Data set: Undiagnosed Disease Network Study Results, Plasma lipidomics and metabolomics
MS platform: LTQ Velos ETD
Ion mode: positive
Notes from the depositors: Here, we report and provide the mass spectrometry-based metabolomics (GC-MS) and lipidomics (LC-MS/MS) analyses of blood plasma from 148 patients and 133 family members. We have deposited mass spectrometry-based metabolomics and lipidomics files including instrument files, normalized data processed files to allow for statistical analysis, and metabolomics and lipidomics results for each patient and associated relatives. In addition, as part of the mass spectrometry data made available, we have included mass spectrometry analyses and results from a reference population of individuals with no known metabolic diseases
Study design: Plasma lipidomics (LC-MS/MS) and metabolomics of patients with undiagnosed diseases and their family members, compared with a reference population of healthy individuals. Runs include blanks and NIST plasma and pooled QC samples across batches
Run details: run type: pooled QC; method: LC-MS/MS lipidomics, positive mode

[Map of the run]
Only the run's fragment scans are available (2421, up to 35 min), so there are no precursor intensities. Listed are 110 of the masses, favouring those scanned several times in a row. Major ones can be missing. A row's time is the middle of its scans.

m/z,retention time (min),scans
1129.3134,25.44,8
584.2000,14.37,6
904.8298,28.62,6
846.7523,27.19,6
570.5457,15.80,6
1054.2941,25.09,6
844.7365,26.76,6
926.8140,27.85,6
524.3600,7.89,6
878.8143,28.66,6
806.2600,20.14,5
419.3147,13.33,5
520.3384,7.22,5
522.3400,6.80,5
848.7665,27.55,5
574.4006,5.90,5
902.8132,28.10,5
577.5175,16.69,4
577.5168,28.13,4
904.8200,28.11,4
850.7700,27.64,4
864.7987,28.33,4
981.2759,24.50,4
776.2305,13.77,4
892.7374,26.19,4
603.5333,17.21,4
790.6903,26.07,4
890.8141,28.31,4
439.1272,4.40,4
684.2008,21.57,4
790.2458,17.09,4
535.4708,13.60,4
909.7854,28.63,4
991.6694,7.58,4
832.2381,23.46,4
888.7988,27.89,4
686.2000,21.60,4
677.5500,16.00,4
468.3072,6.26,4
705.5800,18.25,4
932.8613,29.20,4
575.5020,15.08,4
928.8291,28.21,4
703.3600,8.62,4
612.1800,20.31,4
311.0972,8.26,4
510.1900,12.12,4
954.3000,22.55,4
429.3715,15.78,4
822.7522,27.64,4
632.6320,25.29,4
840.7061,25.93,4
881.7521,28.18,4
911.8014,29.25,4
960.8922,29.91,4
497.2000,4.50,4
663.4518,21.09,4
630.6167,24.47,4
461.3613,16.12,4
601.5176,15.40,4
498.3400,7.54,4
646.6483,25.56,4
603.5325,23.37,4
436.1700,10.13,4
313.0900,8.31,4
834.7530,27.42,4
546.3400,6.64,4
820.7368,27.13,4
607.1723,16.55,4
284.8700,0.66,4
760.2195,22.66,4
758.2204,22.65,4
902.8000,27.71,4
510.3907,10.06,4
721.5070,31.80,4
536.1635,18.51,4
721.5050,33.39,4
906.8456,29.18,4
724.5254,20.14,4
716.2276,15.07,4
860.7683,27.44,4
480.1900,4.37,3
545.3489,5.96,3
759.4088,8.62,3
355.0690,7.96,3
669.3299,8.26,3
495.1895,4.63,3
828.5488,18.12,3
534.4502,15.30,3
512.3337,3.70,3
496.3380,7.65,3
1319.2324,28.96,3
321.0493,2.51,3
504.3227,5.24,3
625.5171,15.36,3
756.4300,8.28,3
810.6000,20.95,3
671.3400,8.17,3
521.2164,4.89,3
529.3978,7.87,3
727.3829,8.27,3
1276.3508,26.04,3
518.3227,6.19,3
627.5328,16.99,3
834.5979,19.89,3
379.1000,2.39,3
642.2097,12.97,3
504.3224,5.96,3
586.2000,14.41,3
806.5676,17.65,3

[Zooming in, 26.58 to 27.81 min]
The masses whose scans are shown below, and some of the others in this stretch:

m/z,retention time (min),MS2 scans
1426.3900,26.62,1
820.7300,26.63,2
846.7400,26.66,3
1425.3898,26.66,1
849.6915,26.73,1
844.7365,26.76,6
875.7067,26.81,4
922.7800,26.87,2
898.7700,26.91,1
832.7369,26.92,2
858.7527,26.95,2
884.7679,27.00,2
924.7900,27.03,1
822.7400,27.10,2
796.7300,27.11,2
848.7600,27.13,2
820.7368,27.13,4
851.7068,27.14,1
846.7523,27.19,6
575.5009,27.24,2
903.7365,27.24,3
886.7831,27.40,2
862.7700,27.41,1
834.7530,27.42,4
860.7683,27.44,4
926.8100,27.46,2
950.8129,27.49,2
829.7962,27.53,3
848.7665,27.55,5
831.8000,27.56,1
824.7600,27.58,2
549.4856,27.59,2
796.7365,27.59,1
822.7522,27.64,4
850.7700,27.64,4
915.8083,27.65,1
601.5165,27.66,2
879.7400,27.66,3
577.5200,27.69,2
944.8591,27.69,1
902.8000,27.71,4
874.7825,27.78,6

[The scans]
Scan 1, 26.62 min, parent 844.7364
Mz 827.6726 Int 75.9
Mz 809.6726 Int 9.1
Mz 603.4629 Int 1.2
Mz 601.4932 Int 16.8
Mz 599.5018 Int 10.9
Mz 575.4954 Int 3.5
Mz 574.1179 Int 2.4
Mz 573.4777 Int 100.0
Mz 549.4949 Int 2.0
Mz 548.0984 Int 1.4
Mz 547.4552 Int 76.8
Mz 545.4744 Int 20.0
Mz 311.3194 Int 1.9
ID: Ion formula C53H98NO6+; adduct and structure open.

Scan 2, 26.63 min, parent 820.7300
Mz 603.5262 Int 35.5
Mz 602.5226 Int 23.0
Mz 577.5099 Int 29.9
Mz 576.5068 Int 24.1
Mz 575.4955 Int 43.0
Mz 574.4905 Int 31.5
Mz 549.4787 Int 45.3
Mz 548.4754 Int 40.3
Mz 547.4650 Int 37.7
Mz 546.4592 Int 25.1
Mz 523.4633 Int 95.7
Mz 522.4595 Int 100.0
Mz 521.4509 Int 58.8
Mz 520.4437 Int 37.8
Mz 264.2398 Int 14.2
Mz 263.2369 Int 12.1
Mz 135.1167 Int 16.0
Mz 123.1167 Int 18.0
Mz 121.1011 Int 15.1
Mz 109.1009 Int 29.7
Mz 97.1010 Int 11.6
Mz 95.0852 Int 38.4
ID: Fragments with one fitting formula: 135.1167 C10H15+, 123.1167 C9H15+, 121.1011 C9H13+, 109.1009 C8H13+, 97.1010 C7H13+, 95.0852 C7H11+.

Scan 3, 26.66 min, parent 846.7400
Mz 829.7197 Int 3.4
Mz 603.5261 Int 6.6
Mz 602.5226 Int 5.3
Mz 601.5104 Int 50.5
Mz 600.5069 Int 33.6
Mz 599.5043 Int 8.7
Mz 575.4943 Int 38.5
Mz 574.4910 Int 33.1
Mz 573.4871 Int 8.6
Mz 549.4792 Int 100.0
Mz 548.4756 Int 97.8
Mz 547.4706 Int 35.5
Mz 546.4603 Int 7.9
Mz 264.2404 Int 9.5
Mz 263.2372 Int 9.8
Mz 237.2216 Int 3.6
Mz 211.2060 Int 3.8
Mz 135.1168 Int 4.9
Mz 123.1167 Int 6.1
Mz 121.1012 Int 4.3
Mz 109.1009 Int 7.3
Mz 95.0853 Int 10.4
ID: Best ion formula, uncertain: C53H98NO6+. The selected precursor is its M+2 isotope peak.

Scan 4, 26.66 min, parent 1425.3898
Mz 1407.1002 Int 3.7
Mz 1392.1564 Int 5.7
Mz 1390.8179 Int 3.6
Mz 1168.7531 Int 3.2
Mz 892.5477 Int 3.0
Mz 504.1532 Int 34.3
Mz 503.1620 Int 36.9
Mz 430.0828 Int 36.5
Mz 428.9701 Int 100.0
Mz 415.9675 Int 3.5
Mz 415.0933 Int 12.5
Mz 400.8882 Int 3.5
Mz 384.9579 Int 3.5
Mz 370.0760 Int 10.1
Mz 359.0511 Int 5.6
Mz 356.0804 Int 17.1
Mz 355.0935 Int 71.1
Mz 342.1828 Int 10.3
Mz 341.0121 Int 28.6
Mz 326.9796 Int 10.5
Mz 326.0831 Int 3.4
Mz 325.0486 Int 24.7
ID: Likely siloxane background ion. This scan alone may not settle the call. Estimated probability 0.93.

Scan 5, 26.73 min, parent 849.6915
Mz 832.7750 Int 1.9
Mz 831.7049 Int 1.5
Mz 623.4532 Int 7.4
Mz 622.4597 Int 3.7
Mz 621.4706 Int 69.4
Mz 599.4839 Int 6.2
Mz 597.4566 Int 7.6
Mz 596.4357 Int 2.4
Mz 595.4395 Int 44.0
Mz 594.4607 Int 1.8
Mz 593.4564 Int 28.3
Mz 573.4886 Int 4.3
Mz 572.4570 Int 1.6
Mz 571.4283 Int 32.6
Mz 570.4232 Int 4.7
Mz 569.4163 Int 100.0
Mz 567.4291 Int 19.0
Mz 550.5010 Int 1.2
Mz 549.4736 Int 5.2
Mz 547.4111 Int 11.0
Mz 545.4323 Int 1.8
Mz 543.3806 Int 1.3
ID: Ion formula C53H94NaO6+; adduct and structure open. This scan alone may not settle the call.

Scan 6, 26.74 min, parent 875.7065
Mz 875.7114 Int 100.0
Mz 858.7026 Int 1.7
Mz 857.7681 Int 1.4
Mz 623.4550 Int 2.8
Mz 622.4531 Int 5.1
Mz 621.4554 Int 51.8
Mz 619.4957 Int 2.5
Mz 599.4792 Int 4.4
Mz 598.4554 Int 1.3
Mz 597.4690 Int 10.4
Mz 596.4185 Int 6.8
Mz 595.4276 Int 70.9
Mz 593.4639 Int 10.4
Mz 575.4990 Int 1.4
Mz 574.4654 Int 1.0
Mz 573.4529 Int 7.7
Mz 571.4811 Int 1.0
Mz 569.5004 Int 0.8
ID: Ion formula C55H96NaO6+; adduct and structure open. This scan alone may not settle the call.

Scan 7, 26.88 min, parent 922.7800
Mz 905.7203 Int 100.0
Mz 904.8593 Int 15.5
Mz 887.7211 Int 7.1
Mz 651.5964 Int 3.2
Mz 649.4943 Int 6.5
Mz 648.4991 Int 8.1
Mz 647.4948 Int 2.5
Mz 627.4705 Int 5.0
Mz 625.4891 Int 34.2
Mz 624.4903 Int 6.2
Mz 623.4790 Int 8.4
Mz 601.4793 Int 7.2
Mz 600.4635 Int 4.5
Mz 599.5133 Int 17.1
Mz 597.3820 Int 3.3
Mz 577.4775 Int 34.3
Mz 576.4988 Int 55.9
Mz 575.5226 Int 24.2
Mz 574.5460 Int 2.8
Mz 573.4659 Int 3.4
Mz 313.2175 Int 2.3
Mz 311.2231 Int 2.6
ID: Best ion formula, uncertain: C59H104NO6+. This scan alone may not settle the call. Much of the strong signal is not assigned to this ion.

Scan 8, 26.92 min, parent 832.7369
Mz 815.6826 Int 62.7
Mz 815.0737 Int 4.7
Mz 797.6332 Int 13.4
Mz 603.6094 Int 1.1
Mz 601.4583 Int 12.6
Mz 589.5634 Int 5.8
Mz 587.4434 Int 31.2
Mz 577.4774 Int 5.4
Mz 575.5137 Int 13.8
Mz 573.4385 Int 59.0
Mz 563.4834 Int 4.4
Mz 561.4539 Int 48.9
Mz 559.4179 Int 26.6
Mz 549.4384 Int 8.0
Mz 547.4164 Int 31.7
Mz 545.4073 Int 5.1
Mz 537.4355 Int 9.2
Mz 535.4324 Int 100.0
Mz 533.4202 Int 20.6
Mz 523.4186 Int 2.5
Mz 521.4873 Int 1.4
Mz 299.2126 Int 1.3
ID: Ion formula C52H98NO6+; adduct and structure open. This scan alone may not settle the call. Much of the strong signal is not assigned to this ion.

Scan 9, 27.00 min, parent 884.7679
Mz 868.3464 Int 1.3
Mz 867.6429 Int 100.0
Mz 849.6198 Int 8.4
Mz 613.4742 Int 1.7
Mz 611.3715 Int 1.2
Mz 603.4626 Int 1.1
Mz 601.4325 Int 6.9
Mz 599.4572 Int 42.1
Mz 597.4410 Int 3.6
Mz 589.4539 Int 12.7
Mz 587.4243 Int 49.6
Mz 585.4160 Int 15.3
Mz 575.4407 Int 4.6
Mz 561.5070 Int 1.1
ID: Best ion formula, uncertain: C56H102NO6+. This scan alone may not settle the call. Much of the strong signal is not assigned to this ion.

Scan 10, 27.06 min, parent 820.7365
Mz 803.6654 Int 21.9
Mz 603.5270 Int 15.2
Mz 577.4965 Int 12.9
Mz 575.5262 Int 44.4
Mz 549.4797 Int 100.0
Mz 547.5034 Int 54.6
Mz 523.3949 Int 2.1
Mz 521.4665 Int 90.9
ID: Ion formula C51H98NO6+; adduct and structure open.

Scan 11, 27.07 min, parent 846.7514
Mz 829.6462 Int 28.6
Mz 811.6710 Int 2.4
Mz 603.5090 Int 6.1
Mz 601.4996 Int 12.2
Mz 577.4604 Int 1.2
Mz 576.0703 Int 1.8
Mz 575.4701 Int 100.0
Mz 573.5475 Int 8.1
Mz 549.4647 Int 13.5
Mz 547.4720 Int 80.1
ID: Best ion formula, uncertain: C53H100NO6+.

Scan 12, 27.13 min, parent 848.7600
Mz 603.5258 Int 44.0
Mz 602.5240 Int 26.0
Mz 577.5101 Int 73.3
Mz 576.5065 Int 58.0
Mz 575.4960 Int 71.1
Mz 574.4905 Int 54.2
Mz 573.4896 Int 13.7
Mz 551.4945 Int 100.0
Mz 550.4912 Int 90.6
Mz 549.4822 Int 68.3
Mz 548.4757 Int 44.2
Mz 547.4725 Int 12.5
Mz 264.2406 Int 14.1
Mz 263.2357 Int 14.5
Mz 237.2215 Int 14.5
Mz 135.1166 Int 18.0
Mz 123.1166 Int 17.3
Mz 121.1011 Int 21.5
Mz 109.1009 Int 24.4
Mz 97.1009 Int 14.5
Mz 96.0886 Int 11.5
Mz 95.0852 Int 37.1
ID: Ion formula C53H100NO6+; adduct and structure open. The selected precursor is its M+2 isotope peak.

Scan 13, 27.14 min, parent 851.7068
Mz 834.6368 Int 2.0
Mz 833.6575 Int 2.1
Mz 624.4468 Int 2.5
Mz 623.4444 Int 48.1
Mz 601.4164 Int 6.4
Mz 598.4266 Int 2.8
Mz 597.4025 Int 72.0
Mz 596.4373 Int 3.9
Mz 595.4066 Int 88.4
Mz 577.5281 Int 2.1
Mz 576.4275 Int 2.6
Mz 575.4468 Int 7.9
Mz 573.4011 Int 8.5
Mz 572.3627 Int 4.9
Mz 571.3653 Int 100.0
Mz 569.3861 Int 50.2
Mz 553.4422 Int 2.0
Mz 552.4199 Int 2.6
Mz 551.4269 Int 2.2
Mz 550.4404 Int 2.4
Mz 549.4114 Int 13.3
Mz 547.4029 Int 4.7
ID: Ion formula C53H96NaO6+; adduct and structure open. This scan alone may not settle the call. Much of the strong signal is not assigned to this ion.

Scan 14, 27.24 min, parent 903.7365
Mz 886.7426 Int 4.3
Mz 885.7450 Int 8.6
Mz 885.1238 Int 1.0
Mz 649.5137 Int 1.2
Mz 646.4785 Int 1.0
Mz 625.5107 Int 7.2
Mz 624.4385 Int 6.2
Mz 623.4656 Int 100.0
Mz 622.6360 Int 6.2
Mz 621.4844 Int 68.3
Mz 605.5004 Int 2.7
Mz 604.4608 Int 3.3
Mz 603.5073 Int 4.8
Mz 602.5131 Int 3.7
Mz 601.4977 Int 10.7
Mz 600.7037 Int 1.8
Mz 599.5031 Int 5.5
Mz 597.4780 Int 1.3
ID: C57H100NaO6+; most likely C57H100O6 as [M+Na]+. No structure assigned. Estimated probability 0.86. Likely class: Glycerolipids. This scan alone may not settle the call.
Peak formulas, by exact mass:
621.4844: C39H66NaO4+
599.5031: C39H67O4+

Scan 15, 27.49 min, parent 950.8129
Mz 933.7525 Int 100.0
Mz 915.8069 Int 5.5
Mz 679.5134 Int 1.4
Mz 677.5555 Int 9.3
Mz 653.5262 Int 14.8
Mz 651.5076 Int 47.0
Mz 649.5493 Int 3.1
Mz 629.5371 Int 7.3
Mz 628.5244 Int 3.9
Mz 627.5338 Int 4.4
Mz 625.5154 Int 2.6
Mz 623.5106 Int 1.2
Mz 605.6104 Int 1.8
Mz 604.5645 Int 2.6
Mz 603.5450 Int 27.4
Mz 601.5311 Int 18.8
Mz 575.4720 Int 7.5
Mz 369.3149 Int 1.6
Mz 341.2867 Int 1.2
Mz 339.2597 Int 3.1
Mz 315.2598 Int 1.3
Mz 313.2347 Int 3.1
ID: Best ion formula, uncertain: C61H108NO6+. Much of the strong signal is not assigned to this ion.

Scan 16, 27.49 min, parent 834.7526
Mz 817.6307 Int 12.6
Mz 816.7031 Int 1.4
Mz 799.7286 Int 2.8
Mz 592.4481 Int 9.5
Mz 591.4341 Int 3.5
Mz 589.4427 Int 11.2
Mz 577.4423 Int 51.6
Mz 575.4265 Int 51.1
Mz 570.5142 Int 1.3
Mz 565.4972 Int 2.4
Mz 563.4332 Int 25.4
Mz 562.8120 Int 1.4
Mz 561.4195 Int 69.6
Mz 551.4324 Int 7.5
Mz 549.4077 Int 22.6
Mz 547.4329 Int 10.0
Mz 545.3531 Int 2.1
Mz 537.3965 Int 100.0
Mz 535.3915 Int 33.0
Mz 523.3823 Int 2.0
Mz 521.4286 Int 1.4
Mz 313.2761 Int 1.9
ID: Best ion formula, uncertain: C52H100NO6+. Much of the strong signal is not assigned to this ion.

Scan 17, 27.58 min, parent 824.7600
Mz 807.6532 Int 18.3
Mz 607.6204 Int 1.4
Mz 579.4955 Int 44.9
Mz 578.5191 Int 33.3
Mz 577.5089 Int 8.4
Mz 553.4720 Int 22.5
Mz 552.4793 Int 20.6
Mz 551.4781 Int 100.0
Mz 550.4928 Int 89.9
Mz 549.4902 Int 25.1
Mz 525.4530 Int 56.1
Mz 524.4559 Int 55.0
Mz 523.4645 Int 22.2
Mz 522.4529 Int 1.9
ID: Best ion formula, uncertain: C51H100NO6+. The selected precursor is its M+2 isotope peak.

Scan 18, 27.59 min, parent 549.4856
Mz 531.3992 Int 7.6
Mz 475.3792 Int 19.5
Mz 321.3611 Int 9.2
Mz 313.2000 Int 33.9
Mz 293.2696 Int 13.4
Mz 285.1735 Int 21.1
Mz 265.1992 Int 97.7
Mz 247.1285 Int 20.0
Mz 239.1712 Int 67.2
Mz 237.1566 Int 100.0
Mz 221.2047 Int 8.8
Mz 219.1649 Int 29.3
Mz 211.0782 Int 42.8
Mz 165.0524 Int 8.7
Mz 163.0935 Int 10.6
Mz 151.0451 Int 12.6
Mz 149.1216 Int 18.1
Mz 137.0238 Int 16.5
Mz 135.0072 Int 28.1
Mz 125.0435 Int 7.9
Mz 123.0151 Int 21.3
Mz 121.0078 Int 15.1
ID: Ion formula C35H65O4+; adduct and structure open. This scan alone may not settle the call. Much of the strong signal is not assigned to this ion.

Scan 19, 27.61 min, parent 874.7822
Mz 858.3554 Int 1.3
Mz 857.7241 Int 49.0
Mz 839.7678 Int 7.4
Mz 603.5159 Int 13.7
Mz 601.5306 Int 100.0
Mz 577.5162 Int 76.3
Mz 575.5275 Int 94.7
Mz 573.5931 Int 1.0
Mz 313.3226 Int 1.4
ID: Best ion formula, uncertain: C55H104NO6+.

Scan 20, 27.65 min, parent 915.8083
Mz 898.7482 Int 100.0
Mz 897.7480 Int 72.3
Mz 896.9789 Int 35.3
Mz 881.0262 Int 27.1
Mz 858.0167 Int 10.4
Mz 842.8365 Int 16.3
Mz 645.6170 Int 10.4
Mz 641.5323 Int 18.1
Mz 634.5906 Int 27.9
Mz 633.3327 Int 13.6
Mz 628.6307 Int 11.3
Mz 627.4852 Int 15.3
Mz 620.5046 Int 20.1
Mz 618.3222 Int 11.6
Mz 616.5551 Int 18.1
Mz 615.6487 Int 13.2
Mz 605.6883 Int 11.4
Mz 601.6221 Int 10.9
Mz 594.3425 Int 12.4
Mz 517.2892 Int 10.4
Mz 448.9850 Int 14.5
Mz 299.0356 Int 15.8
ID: Best ion formula, uncertain: C57H107N2O6+. This ion alone may not settle the call. Much of the strong signal is not assigned to this ion.

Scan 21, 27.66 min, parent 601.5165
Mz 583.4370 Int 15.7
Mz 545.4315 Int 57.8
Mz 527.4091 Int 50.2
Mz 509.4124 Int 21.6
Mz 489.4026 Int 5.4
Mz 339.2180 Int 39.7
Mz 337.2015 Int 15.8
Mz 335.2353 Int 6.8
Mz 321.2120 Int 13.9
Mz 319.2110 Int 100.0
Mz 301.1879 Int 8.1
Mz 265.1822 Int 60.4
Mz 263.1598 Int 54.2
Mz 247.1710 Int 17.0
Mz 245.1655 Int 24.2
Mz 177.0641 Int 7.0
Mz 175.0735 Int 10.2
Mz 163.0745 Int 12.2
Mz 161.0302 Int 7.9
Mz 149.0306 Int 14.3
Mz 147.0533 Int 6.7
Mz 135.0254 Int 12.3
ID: Best ion formula, uncertain: C39H69O4+. This scan alone may not settle the call. Much of the strong signal is not assigned to this ion.

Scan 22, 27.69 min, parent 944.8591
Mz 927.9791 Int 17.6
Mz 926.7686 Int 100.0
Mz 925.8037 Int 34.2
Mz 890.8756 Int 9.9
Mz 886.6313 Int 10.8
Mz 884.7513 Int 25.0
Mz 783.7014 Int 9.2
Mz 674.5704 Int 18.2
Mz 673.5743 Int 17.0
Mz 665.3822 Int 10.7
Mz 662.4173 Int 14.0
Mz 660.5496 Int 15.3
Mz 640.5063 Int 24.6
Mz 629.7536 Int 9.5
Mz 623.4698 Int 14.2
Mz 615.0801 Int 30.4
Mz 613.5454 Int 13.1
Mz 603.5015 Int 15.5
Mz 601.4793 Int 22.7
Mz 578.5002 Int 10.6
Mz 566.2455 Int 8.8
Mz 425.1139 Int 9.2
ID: Best ion formula, uncertain: C60H114NO6+. This scan alone may not settle the call. Much of the strong signal is not assigned to this ion.

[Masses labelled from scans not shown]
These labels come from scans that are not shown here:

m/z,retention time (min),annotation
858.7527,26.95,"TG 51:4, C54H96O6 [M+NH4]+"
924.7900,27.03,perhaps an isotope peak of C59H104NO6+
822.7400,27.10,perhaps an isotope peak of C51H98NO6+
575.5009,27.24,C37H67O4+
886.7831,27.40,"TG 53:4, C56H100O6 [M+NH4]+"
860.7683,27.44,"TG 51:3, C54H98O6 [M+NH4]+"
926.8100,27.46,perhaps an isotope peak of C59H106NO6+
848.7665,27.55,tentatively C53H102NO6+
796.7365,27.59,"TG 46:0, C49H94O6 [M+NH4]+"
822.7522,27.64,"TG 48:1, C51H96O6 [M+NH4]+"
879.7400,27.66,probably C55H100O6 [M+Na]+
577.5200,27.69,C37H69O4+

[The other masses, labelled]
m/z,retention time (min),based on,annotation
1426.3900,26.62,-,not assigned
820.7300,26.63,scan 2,not assigned
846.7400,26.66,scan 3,perhaps an isotope peak of C53H98NO6+
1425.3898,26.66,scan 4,probably a siloxane background ion
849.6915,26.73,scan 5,probably C53H94NaO6+
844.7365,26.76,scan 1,probably C53H98NO6+
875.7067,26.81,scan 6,probably C55H96NaO6+
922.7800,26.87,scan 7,tentatively C59H104NO6+ (the spectrum may be mixed)
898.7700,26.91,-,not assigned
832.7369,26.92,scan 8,probably C52H98NO6+ (the spectrum may be mixed)
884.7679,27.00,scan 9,tentatively C56H102NO6+ (the spectrum may be mixed)
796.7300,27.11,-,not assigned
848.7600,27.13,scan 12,perhaps an isotope peak of C53H100NO6+
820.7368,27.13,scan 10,probably C51H98NO6+
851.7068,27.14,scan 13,probably C53H96NaO6+ (the spectrum may be mixed)
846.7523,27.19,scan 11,tentatively C53H100NO6+
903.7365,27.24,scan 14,probably C57H100O6 [M+Na]+
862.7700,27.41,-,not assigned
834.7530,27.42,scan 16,tentatively C52H100NO6+ (the spectrum may be mixed)
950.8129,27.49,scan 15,tentatively C61H108NO6+ (the spectrum may be mixed)
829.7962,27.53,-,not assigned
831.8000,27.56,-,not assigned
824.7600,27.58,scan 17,perhaps an isotope peak of C51H100NO6+
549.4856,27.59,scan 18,probably C35H65O4+ (the spectrum may be mixed)
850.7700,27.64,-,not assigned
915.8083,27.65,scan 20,tentatively C57H107N2O6+ (the spectrum may be mixed)
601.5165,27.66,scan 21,tentatively C39H69O4+ (the spectrum may be mixed)
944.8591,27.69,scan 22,tentatively C60H114NO6+ (the spectrum may be mixed)
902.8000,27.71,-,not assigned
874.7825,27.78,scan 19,tentatively C55H104NO6+